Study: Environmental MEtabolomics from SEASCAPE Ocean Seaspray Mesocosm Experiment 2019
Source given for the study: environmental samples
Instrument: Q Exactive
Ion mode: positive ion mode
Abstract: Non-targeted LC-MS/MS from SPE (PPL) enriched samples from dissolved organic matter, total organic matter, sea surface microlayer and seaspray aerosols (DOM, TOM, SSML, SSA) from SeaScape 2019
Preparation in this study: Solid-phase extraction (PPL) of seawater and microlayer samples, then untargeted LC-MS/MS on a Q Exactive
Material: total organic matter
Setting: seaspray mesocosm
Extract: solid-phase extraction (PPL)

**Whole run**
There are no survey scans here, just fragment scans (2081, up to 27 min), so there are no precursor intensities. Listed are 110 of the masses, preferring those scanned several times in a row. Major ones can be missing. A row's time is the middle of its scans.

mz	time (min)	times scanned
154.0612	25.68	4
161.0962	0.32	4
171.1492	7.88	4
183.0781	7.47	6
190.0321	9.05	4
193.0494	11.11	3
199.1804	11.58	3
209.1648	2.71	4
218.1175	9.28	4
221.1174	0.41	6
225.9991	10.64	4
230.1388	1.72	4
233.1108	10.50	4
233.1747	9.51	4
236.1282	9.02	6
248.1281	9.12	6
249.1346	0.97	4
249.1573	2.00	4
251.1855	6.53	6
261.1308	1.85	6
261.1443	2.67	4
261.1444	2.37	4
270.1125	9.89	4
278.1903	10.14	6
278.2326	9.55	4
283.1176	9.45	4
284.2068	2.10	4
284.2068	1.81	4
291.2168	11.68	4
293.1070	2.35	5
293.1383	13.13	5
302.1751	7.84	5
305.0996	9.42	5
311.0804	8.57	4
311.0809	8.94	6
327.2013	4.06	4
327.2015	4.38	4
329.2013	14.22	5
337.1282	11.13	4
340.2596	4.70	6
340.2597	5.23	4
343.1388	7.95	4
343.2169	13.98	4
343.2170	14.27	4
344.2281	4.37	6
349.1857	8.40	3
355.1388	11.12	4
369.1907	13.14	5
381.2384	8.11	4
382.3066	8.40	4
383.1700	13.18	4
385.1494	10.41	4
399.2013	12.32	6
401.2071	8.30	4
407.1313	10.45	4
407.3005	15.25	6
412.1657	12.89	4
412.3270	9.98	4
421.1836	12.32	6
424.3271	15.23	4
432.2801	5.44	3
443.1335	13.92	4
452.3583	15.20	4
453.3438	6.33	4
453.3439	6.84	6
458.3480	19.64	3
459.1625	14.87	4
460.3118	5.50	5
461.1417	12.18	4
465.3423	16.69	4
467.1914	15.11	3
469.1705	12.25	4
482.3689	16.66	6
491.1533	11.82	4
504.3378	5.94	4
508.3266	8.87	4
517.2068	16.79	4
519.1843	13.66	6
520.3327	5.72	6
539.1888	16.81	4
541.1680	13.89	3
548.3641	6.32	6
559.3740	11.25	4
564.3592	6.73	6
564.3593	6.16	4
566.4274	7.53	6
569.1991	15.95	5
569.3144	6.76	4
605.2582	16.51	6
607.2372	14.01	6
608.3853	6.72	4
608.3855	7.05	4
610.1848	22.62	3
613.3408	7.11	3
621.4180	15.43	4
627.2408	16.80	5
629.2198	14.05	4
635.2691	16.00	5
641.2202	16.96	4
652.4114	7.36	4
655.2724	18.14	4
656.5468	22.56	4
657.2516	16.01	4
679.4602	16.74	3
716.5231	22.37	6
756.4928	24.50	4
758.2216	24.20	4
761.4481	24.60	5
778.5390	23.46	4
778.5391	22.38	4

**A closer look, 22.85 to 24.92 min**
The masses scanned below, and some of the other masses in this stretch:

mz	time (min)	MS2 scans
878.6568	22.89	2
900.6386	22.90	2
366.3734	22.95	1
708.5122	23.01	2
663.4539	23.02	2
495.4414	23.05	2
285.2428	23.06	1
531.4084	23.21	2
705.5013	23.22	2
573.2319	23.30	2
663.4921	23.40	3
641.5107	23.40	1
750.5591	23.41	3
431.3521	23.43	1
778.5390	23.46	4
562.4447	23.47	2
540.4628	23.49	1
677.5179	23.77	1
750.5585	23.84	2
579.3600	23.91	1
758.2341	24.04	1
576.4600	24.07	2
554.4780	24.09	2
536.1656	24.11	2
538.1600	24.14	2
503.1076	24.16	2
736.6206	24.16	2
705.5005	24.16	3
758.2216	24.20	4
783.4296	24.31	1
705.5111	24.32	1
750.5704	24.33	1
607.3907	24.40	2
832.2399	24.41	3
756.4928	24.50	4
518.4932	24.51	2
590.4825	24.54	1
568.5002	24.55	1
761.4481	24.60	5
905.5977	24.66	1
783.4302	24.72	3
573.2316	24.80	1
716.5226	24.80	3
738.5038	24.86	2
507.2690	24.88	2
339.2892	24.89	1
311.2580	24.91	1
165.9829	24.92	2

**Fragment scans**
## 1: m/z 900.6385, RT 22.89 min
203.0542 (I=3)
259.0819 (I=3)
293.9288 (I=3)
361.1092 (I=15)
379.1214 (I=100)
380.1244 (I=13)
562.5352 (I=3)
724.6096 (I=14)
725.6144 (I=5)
Likely the lipid Hex2Cer 35:0;O2 (C47H91NO13, [M+Na]+). Another ion of the same compound would help confirm this. Confidence 0.80.
Peak formulas, by exact mass: 724.6096 C43H82NO7+; 379.1214 C13H24NaO11+

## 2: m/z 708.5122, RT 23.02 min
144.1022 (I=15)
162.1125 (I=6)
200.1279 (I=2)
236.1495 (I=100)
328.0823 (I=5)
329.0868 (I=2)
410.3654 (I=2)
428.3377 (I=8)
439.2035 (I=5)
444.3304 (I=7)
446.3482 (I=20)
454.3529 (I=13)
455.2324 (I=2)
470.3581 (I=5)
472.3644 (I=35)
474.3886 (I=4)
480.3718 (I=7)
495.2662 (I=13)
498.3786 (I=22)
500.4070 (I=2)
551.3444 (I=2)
Low-mass fragments fit 162.1125 C7H16NO3+, 144.1022 C7H14NO2+. No confident formula. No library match.

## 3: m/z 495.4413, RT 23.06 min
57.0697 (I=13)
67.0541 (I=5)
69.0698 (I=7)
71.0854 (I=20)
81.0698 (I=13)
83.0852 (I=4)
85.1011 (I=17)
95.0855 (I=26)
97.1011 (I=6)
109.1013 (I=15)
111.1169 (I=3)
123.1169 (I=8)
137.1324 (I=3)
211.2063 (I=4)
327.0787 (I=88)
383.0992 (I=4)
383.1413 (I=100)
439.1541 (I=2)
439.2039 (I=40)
Ion formula C31H59O4+; adduct and structure open. A better scan would help confirm this. Much of the strong signal is not assigned to this ion.

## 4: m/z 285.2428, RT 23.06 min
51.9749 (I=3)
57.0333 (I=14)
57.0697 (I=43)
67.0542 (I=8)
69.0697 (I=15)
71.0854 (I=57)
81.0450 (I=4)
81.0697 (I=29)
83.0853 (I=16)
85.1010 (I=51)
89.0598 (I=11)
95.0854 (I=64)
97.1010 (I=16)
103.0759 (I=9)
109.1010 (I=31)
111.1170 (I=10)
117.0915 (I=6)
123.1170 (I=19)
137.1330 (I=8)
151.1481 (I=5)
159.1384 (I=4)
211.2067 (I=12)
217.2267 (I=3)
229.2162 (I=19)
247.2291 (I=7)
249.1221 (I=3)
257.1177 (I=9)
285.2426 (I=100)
Ion formula C17H33O3+; adduct and structure open. Confidence 1.00. Class: Glycerolipids.
Peak formulas, by exact mass: 285.2426 C17H33O3+ (precursor); 229.2162 C14H29O2+ (C3H4O lost); 159.1384 C9H19O2+; 151.1481 C11H19+; 137.1330 C10H17+; 123.1170 C9H15+; 117.0915 C6H13O2+; 111.1170 C8H15+; 109.1010 C8H13+; 103.0759 C5H11O2+; 97.1010 C7H13+; 95.0854 C7H11+; 85.1010 C6H13+; 83.0853 C6H11+; 81.0697 C6H9+; 71.0854 C5H11+; 69.0697 C5H9+; 67.0542 C5H7+; 57.0697 C4H9+; 57.0333 C3H5O+

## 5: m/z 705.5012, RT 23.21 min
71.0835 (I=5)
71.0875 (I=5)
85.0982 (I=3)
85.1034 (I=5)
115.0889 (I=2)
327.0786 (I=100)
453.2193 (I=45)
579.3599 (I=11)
Tentative composition C45H70O4P+. Confidence 0.67. Class: Organic phosphoric acids and derivatives.
Possible structures for C45H69O4P [M+H]+ (probability): tris(2-nonylphenyl) phosphate, CCCCCCCCCc1ccccc1OP(=O)(Oc1ccccc1CCCCCCCCC)Oc1ccccc1CCCCCCCCC 9%; tris[2-(7-methyloctyl)phenyl] phosphate, CC(C)CCCCCCc1ccccc1OP(=O)(Oc1ccccc1CCCCCCC(C)C)Oc1ccccc1CCCCCCC(C)C 7%; tris(4-nonylphenyl) phosphate, CCCCCCCCCc1ccc(OP(=O)(Oc2ccc(CCCCCCCCC)cc2)Oc2ccc(CCCCCCCCC)cc2)cc1 7%; CCCCCCC(C)(C)c1ccc(OP(=O)(Oc2ccc(C(C)(C)CCCCCC)cc2)Oc2ccc(C(C)(C)CCCCCC)cc2)cc1 (in silico) 4%; other 73%
Peak formulas, by exact mass: 579.3599 C36H52O4P+; 453.2193 C27H34O4P+; 327.0786 C18H16O4P+

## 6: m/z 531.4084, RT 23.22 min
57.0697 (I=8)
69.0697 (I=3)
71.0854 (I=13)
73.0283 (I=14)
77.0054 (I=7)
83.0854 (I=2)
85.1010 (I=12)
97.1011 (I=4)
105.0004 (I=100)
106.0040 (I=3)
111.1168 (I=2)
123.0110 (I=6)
Likely CCCCCCCCCCCCOC(=O)CCSCCC(=O)OCCCCCCC(O)CCCCC or a close isomer (C30H58O5S, [M+H]+). Confidence 0.86. Class: Carboxylic acids and derivatives.
Peak formulas, by exact mass: 123.0110 C3H7O3S+; 105.0004 C3H5O2S+; 85.1010 C6H13+; 77.0054 C2H5OS+; 73.0283 C3H5O2+; 71.0854 C5H11+; 57.0697 C4H9+

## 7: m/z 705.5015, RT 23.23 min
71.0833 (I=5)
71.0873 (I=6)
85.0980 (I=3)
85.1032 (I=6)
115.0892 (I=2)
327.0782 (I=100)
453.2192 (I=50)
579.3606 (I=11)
Tentative composition C45H70O4P+. Confidence 0.67. Class: Organic phosphoric acids and derivatives.
Possible structures for C45H69O4P [M+H]+ (probability): tris(2-nonylphenyl) phosphate, CCCCCCCCCc1ccccc1OP(=O)(Oc1ccccc1CCCCCCCCC)Oc1ccccc1CCCCCCCCC 9%; tris[2-(7-methyloctyl)phenyl] phosphate, CC(C)CCCCCCc1ccccc1OP(=O)(Oc1ccccc1CCCCCCC(C)C)Oc1ccccc1CCCCCCC(C)C 7%; tris(4-nonylphenyl) phosphate, CCCCCCCCCc1ccc(OP(=O)(Oc2ccc(CCCCCCCCC)cc2)Oc2ccc(CCCCCCCCC)cc2)cc1 7%; CCCCCCC(C)(C)c1ccc(OP(=O)(Oc2ccc(C(C)(C)CCCCCC)cc2)Oc2ccc(C(C)(C)CCCCCC)cc2)cc1 (in silico) 4%; other 73%
Peak formulas, by exact mass: 579.3606 C36H52O4P+; 453.2192 C27H34O4P+; 327.0782 C18H16O4P+

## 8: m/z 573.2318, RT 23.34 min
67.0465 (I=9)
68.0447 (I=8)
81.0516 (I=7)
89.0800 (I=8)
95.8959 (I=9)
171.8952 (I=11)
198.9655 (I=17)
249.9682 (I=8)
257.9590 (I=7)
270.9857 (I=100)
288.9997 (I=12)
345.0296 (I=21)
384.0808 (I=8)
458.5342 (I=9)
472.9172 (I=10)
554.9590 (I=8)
Tentative composition C28H38NaO11+. A better scan would help confirm this. Confidence 0.58.

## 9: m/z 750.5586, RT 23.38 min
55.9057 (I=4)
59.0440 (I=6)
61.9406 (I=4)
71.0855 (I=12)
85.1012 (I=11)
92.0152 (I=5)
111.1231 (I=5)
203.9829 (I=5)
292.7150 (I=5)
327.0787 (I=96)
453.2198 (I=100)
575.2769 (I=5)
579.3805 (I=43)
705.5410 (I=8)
Low-mass fragments fit 85.1012 C6H13+, 71.0855 C5H11+. No confident formula. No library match.

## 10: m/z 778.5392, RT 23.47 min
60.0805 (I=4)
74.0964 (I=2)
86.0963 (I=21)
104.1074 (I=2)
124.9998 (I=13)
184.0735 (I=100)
PC 36:6, C44H76NO8P, [M+H]+; phosphatidylcholine by its class-specific fragments. Only the total of carbons and double bonds is known.
Peak formulas, by exact mass: 184.0735 C5H15NO4P+; 124.9998 C2H6O4P+; 86.0963 C5H12N+

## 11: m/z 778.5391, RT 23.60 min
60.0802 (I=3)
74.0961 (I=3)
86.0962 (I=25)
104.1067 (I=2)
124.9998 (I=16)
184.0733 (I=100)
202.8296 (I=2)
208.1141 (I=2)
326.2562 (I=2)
PC 36:6, C44H76NO8P, [M+H]+; phosphatidylcholine by its class-specific fragments. Only the total of carbons and double bonds is known.
Peak formulas, by exact mass: 184.0733 C5H15NO4P+; 124.9998 C2H6O4P+; 86.0962 C5H12N+

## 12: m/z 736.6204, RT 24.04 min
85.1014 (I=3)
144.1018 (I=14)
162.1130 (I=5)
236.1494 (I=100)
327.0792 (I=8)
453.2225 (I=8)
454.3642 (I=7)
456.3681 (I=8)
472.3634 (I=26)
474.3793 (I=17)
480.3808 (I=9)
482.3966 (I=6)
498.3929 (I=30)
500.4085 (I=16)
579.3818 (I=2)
Low-mass fragments fit 144.1018 C7H14NO2+. Ranked ion formulas (unconfirmed): C41H87NO7P+ 0.35. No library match.

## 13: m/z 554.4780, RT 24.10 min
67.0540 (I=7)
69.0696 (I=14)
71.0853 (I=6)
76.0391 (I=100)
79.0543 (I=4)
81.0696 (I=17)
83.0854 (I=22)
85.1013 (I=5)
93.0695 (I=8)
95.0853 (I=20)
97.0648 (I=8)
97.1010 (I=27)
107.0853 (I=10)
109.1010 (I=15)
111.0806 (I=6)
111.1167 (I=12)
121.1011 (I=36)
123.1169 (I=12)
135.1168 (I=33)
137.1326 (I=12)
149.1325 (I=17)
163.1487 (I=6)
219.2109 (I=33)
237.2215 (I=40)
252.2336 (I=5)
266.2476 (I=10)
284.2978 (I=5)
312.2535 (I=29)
Ion formula C33H64NO5+; adduct and structure open. Confidence 1.00. Class: Carboxylic acids and derivatives.
Peak formulas, by exact mass: 312.2535 C18H34NO3+; 266.2476 C17H32NO+; 237.2215 C16H29O+; 219.2109 C16H27+; 163.1487 C12H19+; 149.1325 C11H17+; 137.1326 C10H17+; 135.1168 C10H15+; 123.1169 C9H15+; 121.1011 C9H13+; 111.1167 C8H15+; 111.0806 C7H11O+; 109.1010 C8H13+; 107.0853 C8H11+; 97.1010 C7H13+; 97.0648 C6H9O+; 95.0853 C7H11+; 93.0695 C7H9+; 85.1013 C6H13+; 83.0854 C6H11+; 81.0696 C6H9+; 79.0543 C6H7+; 76.0391 C2H6NO2+; 71.0853 C5H11+; 69.0696 C5H9+; 67.0540 C5H7+

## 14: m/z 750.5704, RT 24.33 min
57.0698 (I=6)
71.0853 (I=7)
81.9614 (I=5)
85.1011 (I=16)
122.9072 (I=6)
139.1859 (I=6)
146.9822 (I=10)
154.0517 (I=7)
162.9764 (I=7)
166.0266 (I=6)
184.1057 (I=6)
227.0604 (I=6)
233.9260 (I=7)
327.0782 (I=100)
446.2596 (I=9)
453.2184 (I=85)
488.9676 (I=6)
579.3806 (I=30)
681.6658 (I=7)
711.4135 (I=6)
Low-mass fragments fit 85.1011 C6H13+, 71.0853 C5H11+, 57.0698 C4H9+. No confident formula. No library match.

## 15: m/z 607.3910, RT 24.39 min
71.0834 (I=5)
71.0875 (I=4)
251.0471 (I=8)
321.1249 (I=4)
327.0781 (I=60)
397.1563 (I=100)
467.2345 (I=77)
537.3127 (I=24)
C38H56O4P+; most likely C38H55O4P as [M+H]+. No structure assigned. Confidence 0.96. Class: Organic phosphoric acids and derivatives.
Possible structures for C38H55O4P [M+H]+ (probability): CCC(C)(C)c1ccc(OP(=O)(Oc2ccccc2)Oc2ccc(C(C)(C)CC)cc2C(C)(C)CC)c(C(C)(C)CC)c1 (in silico) 11%; CCC(C)(C)c1ccc(OP(=O)(Oc2ccc(C(C)(C)CC)cc2)Oc2ccc(C(C)(C)CC)cc2C(C)(C)CC)cc1 (in silico) 5%; other 84%
Peak formulas, by exact mass: 537.3127 C33H46O4P+ (C5H10 lost); 467.2345 C28H36O4P+; 397.1563 C23H26O4P+; 327.0781 C18H16O4P+; 321.1249 C17H22O4P+; 251.0471 C12H12O4P+

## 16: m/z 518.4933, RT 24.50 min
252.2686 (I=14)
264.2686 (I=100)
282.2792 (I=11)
Cer 18:1;O2/16:1, C34H65NO3, [M+H-H2O]+; ceramide by its class-specific fragments.
Peak formulas, by exact mass: 282.2792 C18H36NO+; 264.2686 C18H34N+; 252.2686 C17H34N+

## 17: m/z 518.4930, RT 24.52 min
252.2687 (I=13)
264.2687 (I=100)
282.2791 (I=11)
[M+H-H2O]+ of Cer 18:1;O2/16:1, C34H65NO3 (rule-based lipid annotation).
Peak formulas, by exact mass: 282.2791 C18H36NO+; 264.2687 C18H34N+; 252.2687 C17H34N+

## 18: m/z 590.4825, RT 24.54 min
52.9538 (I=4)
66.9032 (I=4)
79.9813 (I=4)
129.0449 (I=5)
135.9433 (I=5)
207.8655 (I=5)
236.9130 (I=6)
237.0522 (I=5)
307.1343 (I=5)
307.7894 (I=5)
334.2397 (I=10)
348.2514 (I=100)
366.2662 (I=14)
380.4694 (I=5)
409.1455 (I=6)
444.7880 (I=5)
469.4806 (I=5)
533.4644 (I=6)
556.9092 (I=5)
Tentative composition C33H68NO5S+. A better scan would help confirm this.

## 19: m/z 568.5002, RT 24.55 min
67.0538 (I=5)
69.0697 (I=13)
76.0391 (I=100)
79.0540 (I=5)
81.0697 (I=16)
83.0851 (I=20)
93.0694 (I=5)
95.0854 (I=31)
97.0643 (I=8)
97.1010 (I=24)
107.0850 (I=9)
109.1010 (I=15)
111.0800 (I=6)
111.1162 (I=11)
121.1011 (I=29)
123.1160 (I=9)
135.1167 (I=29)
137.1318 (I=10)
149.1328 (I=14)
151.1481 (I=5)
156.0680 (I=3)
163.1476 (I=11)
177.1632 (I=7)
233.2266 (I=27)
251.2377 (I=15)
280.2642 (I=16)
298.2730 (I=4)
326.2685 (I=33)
Low-mass fragments fit 163.1476 C12H19+, 151.1481 C11H19+, 149.1328 C11H17+, 135.1167 C10H15+, 121.1011 C9H13+, 111.0800 C7H11O+, 109.1010 C8H13+, 97.1010 C7H13+, 97.0643 C6H9O+, 95.0854 C7H11+, 83.0851 C6H11+, 81.0697 C6H9+, 79.0540 C6H7+, 76.0391 C2H6NO2+, 69.0697 C5H9+, 67.0538 C5H7+. No confident formula. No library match.

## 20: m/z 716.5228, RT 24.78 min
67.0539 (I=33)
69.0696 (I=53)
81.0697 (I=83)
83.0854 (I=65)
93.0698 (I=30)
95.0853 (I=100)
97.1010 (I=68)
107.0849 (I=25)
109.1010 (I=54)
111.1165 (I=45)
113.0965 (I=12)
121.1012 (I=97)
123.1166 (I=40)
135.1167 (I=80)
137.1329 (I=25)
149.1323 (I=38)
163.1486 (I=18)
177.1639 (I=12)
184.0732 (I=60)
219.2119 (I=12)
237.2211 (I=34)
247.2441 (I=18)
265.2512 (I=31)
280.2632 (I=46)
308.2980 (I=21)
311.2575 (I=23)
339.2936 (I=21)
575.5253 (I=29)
Ion formula C39H75NO8P+; adduct and structure open. Confidence 1.00. Class: Glycerophospholipids.
Peak formulas, by exact mass: 311.2575 C19H35O3+; 280.2632 C18H34NO+; 237.2211 C16H29O+; 184.0732 C5H15NO4P+; 177.1639 C13H21+; 163.1486 C12H19+; 149.1323 C11H17+; 137.1329 C10H17+; 135.1167 C10H15+; 123.1166 C9H15+; 121.1012 C9H13+; 113.0965 C7H13O+; 111.1165 C8H15+; 109.1010 C8H13+; 107.0849 C8H11+; 97.1010 C7H13+; 95.0853 C7H11+; 93.0698 C7H9+; 83.0854 C6H11+; 81.0697 C6H9+; 69.0696 C5H9+; 67.0539 C5H7+

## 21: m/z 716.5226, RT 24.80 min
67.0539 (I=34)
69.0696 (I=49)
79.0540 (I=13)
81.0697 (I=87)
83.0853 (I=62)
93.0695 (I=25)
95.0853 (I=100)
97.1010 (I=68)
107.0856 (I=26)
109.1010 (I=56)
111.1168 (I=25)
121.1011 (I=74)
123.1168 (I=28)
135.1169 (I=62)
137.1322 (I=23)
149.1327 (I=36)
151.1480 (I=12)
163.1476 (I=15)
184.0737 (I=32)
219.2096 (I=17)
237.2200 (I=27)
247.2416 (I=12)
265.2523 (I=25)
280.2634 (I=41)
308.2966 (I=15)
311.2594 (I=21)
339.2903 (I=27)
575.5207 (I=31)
C39H75NO8P+; most likely C39H74NO8P as [M+H]+. No structure assigned. Confidence 0.99. Class: Glycerophospholipids.
Peak formulas, by exact mass: 280.2634 C18H34NO+; 265.2523 C18H33O+; 247.2416 C18H31+; 184.0737 C5H15NO4P+; 163.1476 C12H19+; 151.1480 C11H19+; 149.1327 C11H17+; 137.1322 C10H17+; 135.1169 C10H15+; 123.1168 C9H15+; 121.1011 C9H13+; 111.1168 C8H15+; 109.1010 C8H13+; 107.0856 C8H11+; 97.1010 C7H13+; 95.0853 C7H11+; 93.0695 C7H9+; 83.0853 C6H11+; 81.0697 C6H9+; 79.0540 C6H7+; 69.0696 C5H9+; 67.0539 C5H7+

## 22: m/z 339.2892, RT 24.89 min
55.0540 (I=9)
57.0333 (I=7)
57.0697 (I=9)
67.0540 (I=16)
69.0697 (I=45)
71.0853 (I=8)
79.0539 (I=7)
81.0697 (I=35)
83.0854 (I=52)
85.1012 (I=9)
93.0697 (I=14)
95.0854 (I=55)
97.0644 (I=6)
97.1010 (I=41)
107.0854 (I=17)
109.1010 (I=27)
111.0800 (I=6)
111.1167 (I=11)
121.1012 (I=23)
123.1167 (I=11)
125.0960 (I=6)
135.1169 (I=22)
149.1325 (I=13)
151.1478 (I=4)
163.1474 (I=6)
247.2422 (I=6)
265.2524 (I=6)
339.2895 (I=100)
Ion formula C21H39O3+; adduct and structure open. Confidence 1.00. Class: Glycerolipids.
Peak formulas, by exact mass: 339.2895 C21H39O3+ (precursor); 265.2524 C18H33O+ (C3H6O2 lost); 247.2422 C18H31+ (C3H8O3 lost); 163.1474 C12H19+; 151.1478 C11H19+; 149.1325 C11H17+; 135.1169 C10H15+; 125.0960 C8H13O+; 123.1167 C9H15+; 121.1012 C9H13+; 111.1167 C8H15+; 111.0800 C7H11O+; 109.1010 C8H13+; 107.0854 C8H11+; 97.1010 C7H13+; 97.0644 C6H9O+; 95.0854 C7H11+; 93.0697 C7H9+; 85.1012 C6H13+; 83.0854 C6H11+; 81.0697 C6H9+; 79.0539 C6H7+; 71.0853 C5H11+; 69.0697 C5H9+; 67.0540 C5H7+; 57.0697 C4H9+; 57.0333 C3H5O+; 55.0540 C4H7+

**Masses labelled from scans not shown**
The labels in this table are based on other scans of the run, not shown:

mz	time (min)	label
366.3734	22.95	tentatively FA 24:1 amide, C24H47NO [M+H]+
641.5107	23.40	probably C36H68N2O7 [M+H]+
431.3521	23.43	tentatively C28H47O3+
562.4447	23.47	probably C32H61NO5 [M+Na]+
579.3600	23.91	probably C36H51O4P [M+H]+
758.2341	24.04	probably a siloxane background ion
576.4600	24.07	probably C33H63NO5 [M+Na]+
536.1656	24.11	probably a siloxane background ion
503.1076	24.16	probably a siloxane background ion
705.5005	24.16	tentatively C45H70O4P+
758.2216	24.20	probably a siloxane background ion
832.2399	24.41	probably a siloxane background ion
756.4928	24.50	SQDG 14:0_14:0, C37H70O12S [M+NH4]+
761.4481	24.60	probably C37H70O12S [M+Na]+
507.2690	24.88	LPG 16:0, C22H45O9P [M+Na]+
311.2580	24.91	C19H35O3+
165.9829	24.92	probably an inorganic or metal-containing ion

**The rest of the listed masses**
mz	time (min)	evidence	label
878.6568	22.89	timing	probably [M+H]+ of the molecule that gives 900.6386 (likely Hex2Cer 35:0;O2)
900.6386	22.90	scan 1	likely Hex2Cer 35:0;O2, C47H91NO13 [M+Na]+
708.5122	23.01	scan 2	unknown
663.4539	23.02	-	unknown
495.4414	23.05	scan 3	probably C31H59O4+ (the spectrum may be mixed)
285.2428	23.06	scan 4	C17H33O3+
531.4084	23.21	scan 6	likely CCCCCCCCCCCCOC(=O)CCSCCC(=O)OCCCCCCC(O)CCCCC or an isomer, C30H58O5S [M+H]+, usually a lab contaminant
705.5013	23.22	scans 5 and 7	tentatively C45H70O4P+
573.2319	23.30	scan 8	tentatively C28H38NaO11+
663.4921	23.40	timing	probably [M+Na]+ of the molecule that gives 641.5107 (C36H68N2O7)
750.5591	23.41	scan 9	unknown
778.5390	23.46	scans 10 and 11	PC 36:6, C44H76NO8P [M+H]+
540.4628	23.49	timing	probably [M+H]+ of the molecule that gives 562.4447 (C32H61NO5)
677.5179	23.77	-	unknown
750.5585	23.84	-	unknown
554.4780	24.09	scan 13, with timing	probably [M+H]+ of the molecule that gives 576.4600 (C33H63NO5)
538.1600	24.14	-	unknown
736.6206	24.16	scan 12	unknown
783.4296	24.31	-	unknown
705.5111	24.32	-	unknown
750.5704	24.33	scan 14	unknown
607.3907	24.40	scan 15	probably C38H55O4P [M+H]+
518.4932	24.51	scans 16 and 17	Cer 18:1;O2/16:1, C34H65NO3 [M+H-H2O]+
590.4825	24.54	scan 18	tentatively C33H68NO5S+
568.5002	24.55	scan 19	unknown
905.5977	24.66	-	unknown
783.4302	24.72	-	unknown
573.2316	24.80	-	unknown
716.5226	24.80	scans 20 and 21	probably C39H74NO8P [M+H]+
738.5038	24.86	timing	probably [M+Na]+ of the molecule that gives 716.5226 (C39H74NO8P)
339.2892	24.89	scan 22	C21H39O3+

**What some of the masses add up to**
- At 22.90 min, 2 masses probably come from one molecule, likely Hex2Cer 35:0;O2 (C47H91NO13): 900.6386 [M+Na]+ and 878.6568 [M+H]+.
- At 23.40 min, 2 masses probably come from one molecule, C36H68N2O7: 641.5107 [M+H]+ and 663.4921 [M+Na]+.
- At 23.47 min, 2 masses probably come from one molecule, C32H61NO5: 562.4447 [M+Na]+ and 540.4628 [M+H]+.
- At 24.07 min, 2 masses probably come from one molecule, C33H63NO5: 576.4600 [M+Na]+ and 554.4780 [M+H]+.
- At 24.80 min, 2 masses probably come from one molecule, C39H74NO8P: 716.5226 [M+H]+ and 738.5038 [M+Na]+.